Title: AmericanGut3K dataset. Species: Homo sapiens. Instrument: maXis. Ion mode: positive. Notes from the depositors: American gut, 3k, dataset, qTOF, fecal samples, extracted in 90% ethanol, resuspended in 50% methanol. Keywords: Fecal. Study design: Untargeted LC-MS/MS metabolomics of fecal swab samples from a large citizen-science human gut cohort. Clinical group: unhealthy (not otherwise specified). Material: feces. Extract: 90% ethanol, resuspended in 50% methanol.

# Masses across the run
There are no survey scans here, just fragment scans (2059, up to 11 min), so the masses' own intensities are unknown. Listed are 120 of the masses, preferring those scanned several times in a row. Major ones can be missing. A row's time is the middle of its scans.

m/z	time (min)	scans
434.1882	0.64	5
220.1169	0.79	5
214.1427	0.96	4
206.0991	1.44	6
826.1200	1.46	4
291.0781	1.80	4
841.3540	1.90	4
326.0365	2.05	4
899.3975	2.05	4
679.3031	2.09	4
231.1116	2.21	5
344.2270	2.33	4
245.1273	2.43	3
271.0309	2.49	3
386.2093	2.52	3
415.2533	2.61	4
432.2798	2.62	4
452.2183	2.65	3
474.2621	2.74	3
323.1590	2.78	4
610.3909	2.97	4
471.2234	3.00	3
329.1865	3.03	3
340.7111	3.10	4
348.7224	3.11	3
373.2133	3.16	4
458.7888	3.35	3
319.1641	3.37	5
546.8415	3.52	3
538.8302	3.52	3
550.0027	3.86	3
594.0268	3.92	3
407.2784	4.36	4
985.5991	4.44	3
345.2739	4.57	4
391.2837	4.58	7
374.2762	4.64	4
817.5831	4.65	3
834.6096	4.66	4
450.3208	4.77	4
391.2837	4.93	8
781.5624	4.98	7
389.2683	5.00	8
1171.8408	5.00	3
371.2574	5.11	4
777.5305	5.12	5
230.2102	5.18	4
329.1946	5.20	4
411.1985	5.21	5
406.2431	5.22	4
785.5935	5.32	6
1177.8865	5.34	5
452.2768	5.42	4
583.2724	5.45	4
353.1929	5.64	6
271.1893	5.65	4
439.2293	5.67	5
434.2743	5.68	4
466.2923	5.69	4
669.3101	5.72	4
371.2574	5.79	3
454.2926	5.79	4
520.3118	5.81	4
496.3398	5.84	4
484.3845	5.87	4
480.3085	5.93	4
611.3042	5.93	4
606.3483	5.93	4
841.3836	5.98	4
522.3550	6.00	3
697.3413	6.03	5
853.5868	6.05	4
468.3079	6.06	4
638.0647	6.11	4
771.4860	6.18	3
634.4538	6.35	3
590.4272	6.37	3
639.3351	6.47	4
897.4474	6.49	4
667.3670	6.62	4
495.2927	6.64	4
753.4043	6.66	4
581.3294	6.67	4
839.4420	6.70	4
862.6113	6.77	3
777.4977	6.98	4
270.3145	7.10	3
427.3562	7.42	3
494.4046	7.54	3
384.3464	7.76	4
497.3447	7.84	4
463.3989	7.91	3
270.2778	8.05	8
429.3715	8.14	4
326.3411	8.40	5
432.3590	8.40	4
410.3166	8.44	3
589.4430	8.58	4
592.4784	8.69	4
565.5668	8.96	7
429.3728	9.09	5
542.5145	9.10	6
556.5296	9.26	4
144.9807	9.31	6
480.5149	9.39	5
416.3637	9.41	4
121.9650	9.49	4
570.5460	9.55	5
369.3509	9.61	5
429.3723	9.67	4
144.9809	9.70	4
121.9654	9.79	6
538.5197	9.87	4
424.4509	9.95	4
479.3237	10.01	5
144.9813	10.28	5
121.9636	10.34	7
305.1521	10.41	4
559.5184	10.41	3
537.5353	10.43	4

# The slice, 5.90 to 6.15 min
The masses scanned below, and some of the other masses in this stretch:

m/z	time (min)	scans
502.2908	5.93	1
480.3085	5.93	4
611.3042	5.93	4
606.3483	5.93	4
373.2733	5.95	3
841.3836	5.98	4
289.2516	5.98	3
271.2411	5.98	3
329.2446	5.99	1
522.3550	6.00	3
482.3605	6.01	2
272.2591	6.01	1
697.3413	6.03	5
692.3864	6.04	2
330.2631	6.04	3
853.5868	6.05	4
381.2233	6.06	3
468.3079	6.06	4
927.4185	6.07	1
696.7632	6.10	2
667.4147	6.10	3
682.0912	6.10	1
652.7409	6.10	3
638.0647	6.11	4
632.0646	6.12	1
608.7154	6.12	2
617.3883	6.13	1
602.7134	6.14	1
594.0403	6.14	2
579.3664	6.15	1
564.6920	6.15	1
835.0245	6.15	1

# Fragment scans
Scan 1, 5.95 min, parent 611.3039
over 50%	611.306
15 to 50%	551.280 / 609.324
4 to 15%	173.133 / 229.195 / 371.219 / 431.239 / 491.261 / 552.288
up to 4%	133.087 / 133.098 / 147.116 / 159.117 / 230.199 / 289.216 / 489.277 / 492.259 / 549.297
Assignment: Losses from the precursor: C2H4O2 to 551.280, C6H12O6 to 431.239. Small ions: 173.133 C13H17+, 159.117 C12H15+, 147.116 C11H15+.

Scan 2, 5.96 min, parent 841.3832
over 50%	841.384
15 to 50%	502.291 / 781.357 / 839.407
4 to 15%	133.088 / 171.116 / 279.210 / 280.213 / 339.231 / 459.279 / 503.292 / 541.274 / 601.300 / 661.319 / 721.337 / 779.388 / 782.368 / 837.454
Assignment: Best ion formula, uncertain: C41H54N8NaO10+. A better scan would help confirm this.
Annotated peaks:
m/z 171.116 C13H15+
m/z 280.213 C14H26N5O+
m/z 781.357 C39H50N8NaO8+ (loss of C2H4O2)
m/z 841.384 C41H54N8NaO10+ precursor

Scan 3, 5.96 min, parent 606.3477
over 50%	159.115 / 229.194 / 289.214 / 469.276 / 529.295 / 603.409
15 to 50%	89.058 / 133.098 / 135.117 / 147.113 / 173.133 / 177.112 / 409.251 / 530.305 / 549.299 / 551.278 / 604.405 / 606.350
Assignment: Best ion formula, uncertain: C29H52NO12+. This ion alone may not settle the call.
Annotated peaks:
m/z 89.058 C4H9O2+
m/z 135.117 C10H15+
m/z 159.115 C12H15+
m/z 229.194 C17H25+
m/z 289.214 C19H29O2+
m/z 469.276 C25H41O8+
m/z 529.295 C27H45O10+ (loss of C2H7NO2)
m/z 530.305 C27H46O10+•
m/z 606.350 C29H52NO12+ precursor

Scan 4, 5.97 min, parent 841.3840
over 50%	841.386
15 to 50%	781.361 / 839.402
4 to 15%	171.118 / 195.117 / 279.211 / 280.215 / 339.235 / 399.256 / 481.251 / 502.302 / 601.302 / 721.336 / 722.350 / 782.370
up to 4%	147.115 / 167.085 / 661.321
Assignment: Best ion formula, uncertain: C41H54N8NaO10+. A better scan would help confirm this.
Annotated peaks:
m/z 147.115 C11H15+
m/z 167.085 C13H11+
m/z 195.117 C15H15+
m/z 841.386 C41H54N8NaO10+ precursor

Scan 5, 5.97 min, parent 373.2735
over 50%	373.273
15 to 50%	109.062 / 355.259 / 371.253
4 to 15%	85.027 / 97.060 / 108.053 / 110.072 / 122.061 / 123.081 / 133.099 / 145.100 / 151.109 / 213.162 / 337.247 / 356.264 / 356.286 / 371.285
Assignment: Ion formula C24H37O3+; adduct and structure open.

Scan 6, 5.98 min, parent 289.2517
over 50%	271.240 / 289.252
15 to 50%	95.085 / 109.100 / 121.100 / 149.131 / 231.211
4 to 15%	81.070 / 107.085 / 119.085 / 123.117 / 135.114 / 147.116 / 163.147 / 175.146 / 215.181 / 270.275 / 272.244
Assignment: Ion formula C20H33O+; adduct and structure open. Class: Prenol lipids.
Annotated peaks:
m/z 81.070 C6H9+
m/z 95.085 C7H11+
m/z 107.085 C8H11+
m/z 109.100 C8H13+
m/z 119.085 C9H11+
m/z 121.100 C9H13+
m/z 123.117 C9H15+
m/z 147.116 C11H15+
m/z 149.131 C11H17+
m/z 163.147 C12H19+
m/z 175.146 C13H19+
m/z 231.211 C17H27+ (loss of C3H6O)
m/z 271.240 C20H31+ (loss of H2O)
m/z 289.252 C20H33O+ precursor

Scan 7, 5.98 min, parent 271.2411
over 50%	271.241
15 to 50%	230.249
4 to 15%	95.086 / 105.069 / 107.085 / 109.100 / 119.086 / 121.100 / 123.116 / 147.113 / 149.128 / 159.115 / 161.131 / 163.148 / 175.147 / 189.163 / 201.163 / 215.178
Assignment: Ion formula C20H31+; adduct and structure open.
Annotated peaks:
m/z 95.086 C7H11+
m/z 105.069 C8H9+
m/z 107.085 C8H11+
m/z 109.100 C8H13+
m/z 119.086 C9H11+
m/z 121.100 C9H13+
m/z 123.116 C9H15+
m/z 159.115 C12H15+
m/z 161.131 C12H17+
m/z 163.148 C12H19+
m/z 175.147 C13H19+ (loss of C7H12)
m/z 189.163 C14H21+ (loss of C6H10)
m/z 201.163 C15H21+ (loss of C5H10)
m/z 215.178 C16H23+ (loss of C4H8)
m/z 271.241 C20H31+ precursor

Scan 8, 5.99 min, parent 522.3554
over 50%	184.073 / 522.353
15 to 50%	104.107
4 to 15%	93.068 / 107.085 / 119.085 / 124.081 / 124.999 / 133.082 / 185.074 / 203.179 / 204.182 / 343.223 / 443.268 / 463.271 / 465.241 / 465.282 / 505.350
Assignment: Level 3: LPC 18:1 | C26H52NO7P | [M+H]+. The chain is known only by its carbons and double bonds.
Annotated peaks:
m/z 93.068 C7H9+
m/z 104.107 C5H14NO+
m/z 107.085 C8H11+
m/z 119.085 C9H11+
m/z 124.999 C2H6O4P+
m/z 184.073 C5H15NO4P+
m/z 203.179 C15H23+
m/z 343.223 C15H36O6P+
m/z 522.353 C26H53NO7P+ precursor

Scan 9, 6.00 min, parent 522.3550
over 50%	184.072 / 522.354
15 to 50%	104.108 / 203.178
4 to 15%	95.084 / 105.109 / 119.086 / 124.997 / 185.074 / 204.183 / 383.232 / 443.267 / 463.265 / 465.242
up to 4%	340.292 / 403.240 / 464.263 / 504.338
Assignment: Ion formula C26H53NO7P+; adduct and structure open. A better scan would help confirm this.
Annotated peaks:
m/z 119.086 C9H11+
m/z 184.072 C5H15NO4P+
m/z 203.178 C15H23+
m/z 522.354 C26H53NO7P+ precursor

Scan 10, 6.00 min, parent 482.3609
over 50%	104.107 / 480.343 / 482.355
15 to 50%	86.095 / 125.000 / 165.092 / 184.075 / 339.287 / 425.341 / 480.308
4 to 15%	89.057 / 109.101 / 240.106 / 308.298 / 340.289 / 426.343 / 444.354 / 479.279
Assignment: Likely the lipid LPC O-16:0 (C24H52NO6P, [M+H]+).

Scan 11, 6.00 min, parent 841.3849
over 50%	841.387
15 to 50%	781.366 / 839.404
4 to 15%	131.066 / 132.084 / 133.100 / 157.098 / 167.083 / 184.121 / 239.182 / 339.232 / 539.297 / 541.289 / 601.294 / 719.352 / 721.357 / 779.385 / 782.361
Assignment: Best ion formula, uncertain: C41H54N8NaO10+. A better scan would help confirm this.
Annotated peaks:
m/z 133.100 C10H13+
m/z 779.385 C40H52N8NaO7+ (loss of CH2O3)
m/z 781.366 C41H49N8O8+
m/z 782.361 C40H51N6NaO9+•
m/z 841.387 C41H54N8NaO10+ precursor

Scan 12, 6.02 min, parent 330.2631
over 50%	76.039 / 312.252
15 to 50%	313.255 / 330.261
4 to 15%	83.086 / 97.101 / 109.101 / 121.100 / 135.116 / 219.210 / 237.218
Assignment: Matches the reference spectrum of 3-hydroxyhexadecanoyl glycine. Formula C18H35NO4, ion [M+H]+, structure CCCCCCCCCCCCCC(O)CC(=O)NCC(=O)O. Chain, branch and double-bond positions are not determined.
Annotated peaks:
m/z 76.039 C2H6NO2+
m/z 83.086 C6H11+
m/z 97.101 C7H13+
m/z 109.101 C8H13+
m/z 121.100 C9H13+
m/z 135.116 C10H15+
m/z 219.210 C16H27+
m/z 237.218 C16H29O+ (loss of C2H7NO3)
m/z 312.252 C18H34NO3+ (loss of H2O)
m/z 330.261 C18H36NO4+ precursor

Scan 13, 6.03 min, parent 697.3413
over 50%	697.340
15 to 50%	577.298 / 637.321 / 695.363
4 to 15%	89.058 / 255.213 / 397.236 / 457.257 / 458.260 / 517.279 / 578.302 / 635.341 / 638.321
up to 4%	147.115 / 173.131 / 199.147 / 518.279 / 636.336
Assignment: Best ion formula, uncertain: C33H54NaO14+. A better scan would help confirm this.
Annotated peaks:
m/z 89.058 C4H9O2+
m/z 173.131 C13H17+
m/z 199.147 C15H19+
m/z 517.279 C22H45O13+
m/z 518.279 C27H43NaO8+•
m/z 637.321 C33H49O12+
m/z 638.321 C31H51NaO12+•
m/z 697.340 C33H54NaO14+ precursor

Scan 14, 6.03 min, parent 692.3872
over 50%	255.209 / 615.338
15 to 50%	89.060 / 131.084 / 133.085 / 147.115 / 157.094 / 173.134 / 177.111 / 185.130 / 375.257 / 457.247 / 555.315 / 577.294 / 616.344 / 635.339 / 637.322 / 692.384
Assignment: Best ion formula, uncertain: C33H58NO14+. A better scan would help confirm this.
Annotated peaks:
m/z 89.060 C4H9O2+
m/z 131.084 C10H11+
m/z 133.085 C6H13O3+
m/z 147.115 C11H15+
m/z 185.130 C14H17+
m/z 255.209 C19H27+
m/z 555.315 C29H47O10+
m/z 577.294 C31H45O10+
m/z 615.338 C31H51O12+ (loss of C2H7NO2)
m/z 616.344 C31H52O12+•
m/z 637.322 C29H51NO14+•
m/z 692.384 C33H58NO14+ precursor

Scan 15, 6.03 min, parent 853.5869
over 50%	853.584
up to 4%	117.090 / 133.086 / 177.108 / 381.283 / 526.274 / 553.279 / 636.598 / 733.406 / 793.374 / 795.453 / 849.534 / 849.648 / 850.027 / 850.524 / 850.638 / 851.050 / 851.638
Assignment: Best ion formula, uncertain: C42H86NaO15+. This ion alone may not settle the call.

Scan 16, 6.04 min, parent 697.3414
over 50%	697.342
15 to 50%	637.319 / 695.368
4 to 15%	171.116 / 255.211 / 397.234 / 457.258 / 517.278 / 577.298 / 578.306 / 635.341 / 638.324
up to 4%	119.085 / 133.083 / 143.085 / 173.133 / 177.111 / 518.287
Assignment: Best ion formula, uncertain: C33H54NaO14+. A better scan would help confirm this.
Annotated peaks:
m/z 119.085 C9H11+
m/z 143.085 C11H11+
m/z 171.116 C13H15+
m/z 397.234 C23H34NaO4+
m/z 517.278 C27H42NaO8+
m/z 697.342 C33H54NaO14+ precursor

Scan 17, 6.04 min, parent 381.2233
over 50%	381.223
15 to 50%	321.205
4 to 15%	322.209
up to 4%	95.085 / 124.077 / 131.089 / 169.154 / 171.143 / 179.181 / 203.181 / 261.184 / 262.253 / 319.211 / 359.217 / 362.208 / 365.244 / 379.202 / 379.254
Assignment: Best ion formula, uncertain: C19H34NaO6+.
Annotated peaks:
m/z 95.085 C7H11+
m/z 261.184 C17H25O2+
m/z 319.211 C16H31O6+ (loss of C3H3Na)
m/z 321.205 C19H29O4+
m/z 381.223 C19H34NaO6+ precursor

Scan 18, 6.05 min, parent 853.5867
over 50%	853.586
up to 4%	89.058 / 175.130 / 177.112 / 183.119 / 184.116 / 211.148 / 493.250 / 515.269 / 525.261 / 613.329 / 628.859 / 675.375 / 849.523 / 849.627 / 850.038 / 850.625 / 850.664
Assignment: Best ion formula, uncertain: C42H86NaO15+. This ion alone may not settle the call.

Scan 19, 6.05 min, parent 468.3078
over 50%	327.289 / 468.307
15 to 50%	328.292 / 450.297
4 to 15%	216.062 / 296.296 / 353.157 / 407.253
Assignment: Level 3: LPE 17:0 | C22H46NO7P | [M+H]+.
Annotated peaks:
m/z 216.062 C5H15NO6P+
m/z 327.289 C20H39O3+
m/z 407.253 C20H40O6P+ (loss of C2H7NO)
m/z 450.297 C22H45NO6P+ (loss of H2O)
m/z 468.307 C22H47NO7P+ precursor

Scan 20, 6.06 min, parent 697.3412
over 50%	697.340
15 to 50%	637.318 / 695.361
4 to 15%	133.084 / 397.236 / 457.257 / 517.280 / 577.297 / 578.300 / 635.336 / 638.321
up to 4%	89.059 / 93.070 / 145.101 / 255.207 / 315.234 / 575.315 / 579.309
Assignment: Best ion formula, uncertain: C33H54NaO14+. A better scan would help confirm this.
Annotated peaks:
m/z 89.059 C4H9O2+
m/z 93.070 C7H9+
m/z 133.084 C6H13O3+
m/z 145.101 C11H13+
m/z 517.280 C22H45O13+
m/z 635.336 C32H52NaO11+ (loss of CH2O3)
m/z 697.340 C33H54NaO14+ precursor

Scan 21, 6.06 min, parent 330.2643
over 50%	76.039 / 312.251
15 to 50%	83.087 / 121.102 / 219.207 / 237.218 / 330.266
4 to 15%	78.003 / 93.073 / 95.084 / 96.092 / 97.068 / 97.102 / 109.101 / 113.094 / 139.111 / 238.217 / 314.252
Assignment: C18H35NO4, [M+H]+: 3-hydroxyhexadecanoyl glycine or an isomer (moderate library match). CCCCCCCCCCCCCC(O)CC(=O)NCC(=O)O Chain, branch and double-bond positions are not determined.
Annotated peaks:
m/z 76.039 C2H6NO2+
m/z 95.084 C7H11+
m/z 97.102 C7H13+
m/z 109.101 C8H13+
m/z 139.111 C9H15O+
m/z 312.251 C18H34NO3+ (loss of H2O)

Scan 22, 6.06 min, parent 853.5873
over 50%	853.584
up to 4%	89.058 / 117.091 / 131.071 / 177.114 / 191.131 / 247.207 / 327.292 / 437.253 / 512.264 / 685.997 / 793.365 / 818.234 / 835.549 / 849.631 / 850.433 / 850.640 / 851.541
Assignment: Best ion formula, uncertain: C42H86NaO15+. This ion alone may not settle the call.

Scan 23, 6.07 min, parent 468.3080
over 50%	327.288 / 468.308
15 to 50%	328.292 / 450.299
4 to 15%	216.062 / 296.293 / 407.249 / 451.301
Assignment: [M+H]+ of LPE 17:0, C22H46NO7P (rule-based lipid annotation). The spectrum gives chain length, not branching or attachment site.
Annotated peaks:
m/z 216.062 C5H15NO6P+
m/z 296.293 C19H38NO+
m/z 327.288 C20H39O3+
m/z 468.308 C22H47NO7P+ precursor

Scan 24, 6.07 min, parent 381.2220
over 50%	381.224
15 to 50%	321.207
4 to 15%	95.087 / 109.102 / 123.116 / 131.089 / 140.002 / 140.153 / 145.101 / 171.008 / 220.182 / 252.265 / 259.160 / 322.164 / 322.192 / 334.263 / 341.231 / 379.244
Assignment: Best ion formula, uncertain: C19H34NaO6+. A better scan would help confirm this.

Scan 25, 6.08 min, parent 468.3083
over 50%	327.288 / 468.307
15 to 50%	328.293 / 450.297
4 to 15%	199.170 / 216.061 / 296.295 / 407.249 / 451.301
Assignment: LPE 17:0, C22H46NO7P, [M+H]+; lysophosphatidylethanolamine by its class-specific fragments.
Annotated peaks:
m/z 216.061 C5H15NO6P+
m/z 296.295 C19H38NO+
m/z 327.288 C20H39O3+
m/z 450.297 C22H45NO6P+ (loss of H2O)
m/z 468.307 C22H47NO7P+ precursor

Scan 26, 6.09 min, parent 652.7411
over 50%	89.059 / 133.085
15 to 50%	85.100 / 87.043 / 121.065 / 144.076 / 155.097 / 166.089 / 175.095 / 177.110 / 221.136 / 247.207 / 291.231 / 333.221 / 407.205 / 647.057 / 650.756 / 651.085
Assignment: Small ions: 89.059 C4H9O2+, 87.043 C4H7O2+, 85.100 C6H13+. Possible markers: 89.059 (polyethylene glycol unit).

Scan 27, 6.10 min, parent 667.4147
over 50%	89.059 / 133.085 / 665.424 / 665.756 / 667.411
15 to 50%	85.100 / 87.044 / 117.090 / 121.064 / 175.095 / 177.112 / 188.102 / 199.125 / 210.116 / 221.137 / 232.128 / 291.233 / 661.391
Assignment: Small ions: 89.059 C4H9O2+, 87.044 C4H7O2+, 85.100 C6H13+. Possible markers: 89.059 (polyethylene glycol unit).

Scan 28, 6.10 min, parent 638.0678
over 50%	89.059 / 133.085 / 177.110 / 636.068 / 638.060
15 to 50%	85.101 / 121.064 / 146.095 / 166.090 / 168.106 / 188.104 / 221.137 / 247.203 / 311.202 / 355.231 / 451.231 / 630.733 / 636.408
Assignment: Small ions: 89.059 C4H9O2+, 85.101 C6H13+. Possible markers: 89.059 (polyethylene glycol unit).

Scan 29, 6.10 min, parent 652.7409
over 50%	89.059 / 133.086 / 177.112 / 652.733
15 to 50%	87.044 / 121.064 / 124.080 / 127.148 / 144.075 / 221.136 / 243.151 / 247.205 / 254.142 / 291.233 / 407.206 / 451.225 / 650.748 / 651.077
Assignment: Small ions: 144.075 C5H10N3O2+, 127.148 C9H19+, 89.059 C4H9O2+, 87.044 C4H7O2+. Possible markers: 89.059 (polyethylene glycol unit).

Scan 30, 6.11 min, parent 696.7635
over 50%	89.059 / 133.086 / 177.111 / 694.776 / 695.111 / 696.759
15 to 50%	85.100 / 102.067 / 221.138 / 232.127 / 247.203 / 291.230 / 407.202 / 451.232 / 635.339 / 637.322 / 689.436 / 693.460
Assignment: Small ions: 133.086 C6H13O3+, 89.059 C4H9O2+, 85.100 C6H13+. Possible markers: 133.086 (polyethylene glycol unit), 89.059 (polyethylene glycol unit).

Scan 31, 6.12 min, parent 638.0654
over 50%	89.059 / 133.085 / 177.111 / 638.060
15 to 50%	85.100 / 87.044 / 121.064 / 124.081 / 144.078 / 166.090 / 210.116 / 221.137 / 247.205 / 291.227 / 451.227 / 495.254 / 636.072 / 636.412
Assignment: Small ions: 89.059 C4H9O2+, 87.044 C4H7O2+, 85.100 C6H13+. Possible markers: 89.059 (polyethylene glycol unit).

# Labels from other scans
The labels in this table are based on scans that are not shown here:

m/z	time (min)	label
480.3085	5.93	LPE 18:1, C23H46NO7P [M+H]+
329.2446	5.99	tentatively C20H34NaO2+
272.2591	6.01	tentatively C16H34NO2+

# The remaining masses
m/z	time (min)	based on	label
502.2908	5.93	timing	probably [M+Na]+ of the molecule that gives 480.3085 (LPE 18:1)
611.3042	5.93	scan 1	unlabelled
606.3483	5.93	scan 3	tentatively C29H52NO12+
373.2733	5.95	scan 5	probably C24H37O3+
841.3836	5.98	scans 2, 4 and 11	tentatively C41H54N8NaO10+
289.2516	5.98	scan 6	C20H33O+
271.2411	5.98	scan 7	C20H31+
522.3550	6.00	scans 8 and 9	LPC 18:1, C26H52NO7P [M+H]+
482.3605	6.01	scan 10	likely LPC O-16:0, C24H52NO6P [M+H]+
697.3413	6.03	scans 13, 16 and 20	tentatively C33H54NaO14+
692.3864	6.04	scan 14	tentatively C33H58NO14+
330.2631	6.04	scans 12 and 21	putatively 3-hydroxyhexadecanoyl glycine or an isomer, C18H35NO4 [M+H]+
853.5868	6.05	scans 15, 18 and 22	tentatively C42H86NaO15+
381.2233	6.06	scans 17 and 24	tentatively C19H34NaO6+
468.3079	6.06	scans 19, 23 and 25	LPE 17:0, C22H46NO7P [M+H]+
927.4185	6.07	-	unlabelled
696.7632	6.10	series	likely a PEG-type polymer or detergent, one of a series 44.026 Da apart in neutral mass
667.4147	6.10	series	likely a PEG-type polymer or detergent, one of a series 44.026 Da apart in neutral mass
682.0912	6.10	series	likely a PEG-type polymer or detergent, one of a series 44.026 Da apart in neutral mass
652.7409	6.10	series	likely a PEG-type polymer or detergent, one of a series 44.026 Da apart in neutral mass
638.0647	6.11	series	likely a PEG-type polymer or detergent, one of a series 44.026 Da apart in neutral mass
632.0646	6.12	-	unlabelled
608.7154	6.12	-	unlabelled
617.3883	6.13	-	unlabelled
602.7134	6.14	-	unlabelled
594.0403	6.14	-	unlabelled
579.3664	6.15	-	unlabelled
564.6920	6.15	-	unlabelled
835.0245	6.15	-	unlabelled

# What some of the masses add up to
- At 5.93 min, 2 masses probably come from one molecule, LPE 18:1 (C23H46NO7P): 480.3085 [M+H]+ and 502.2908 [M+Na]+.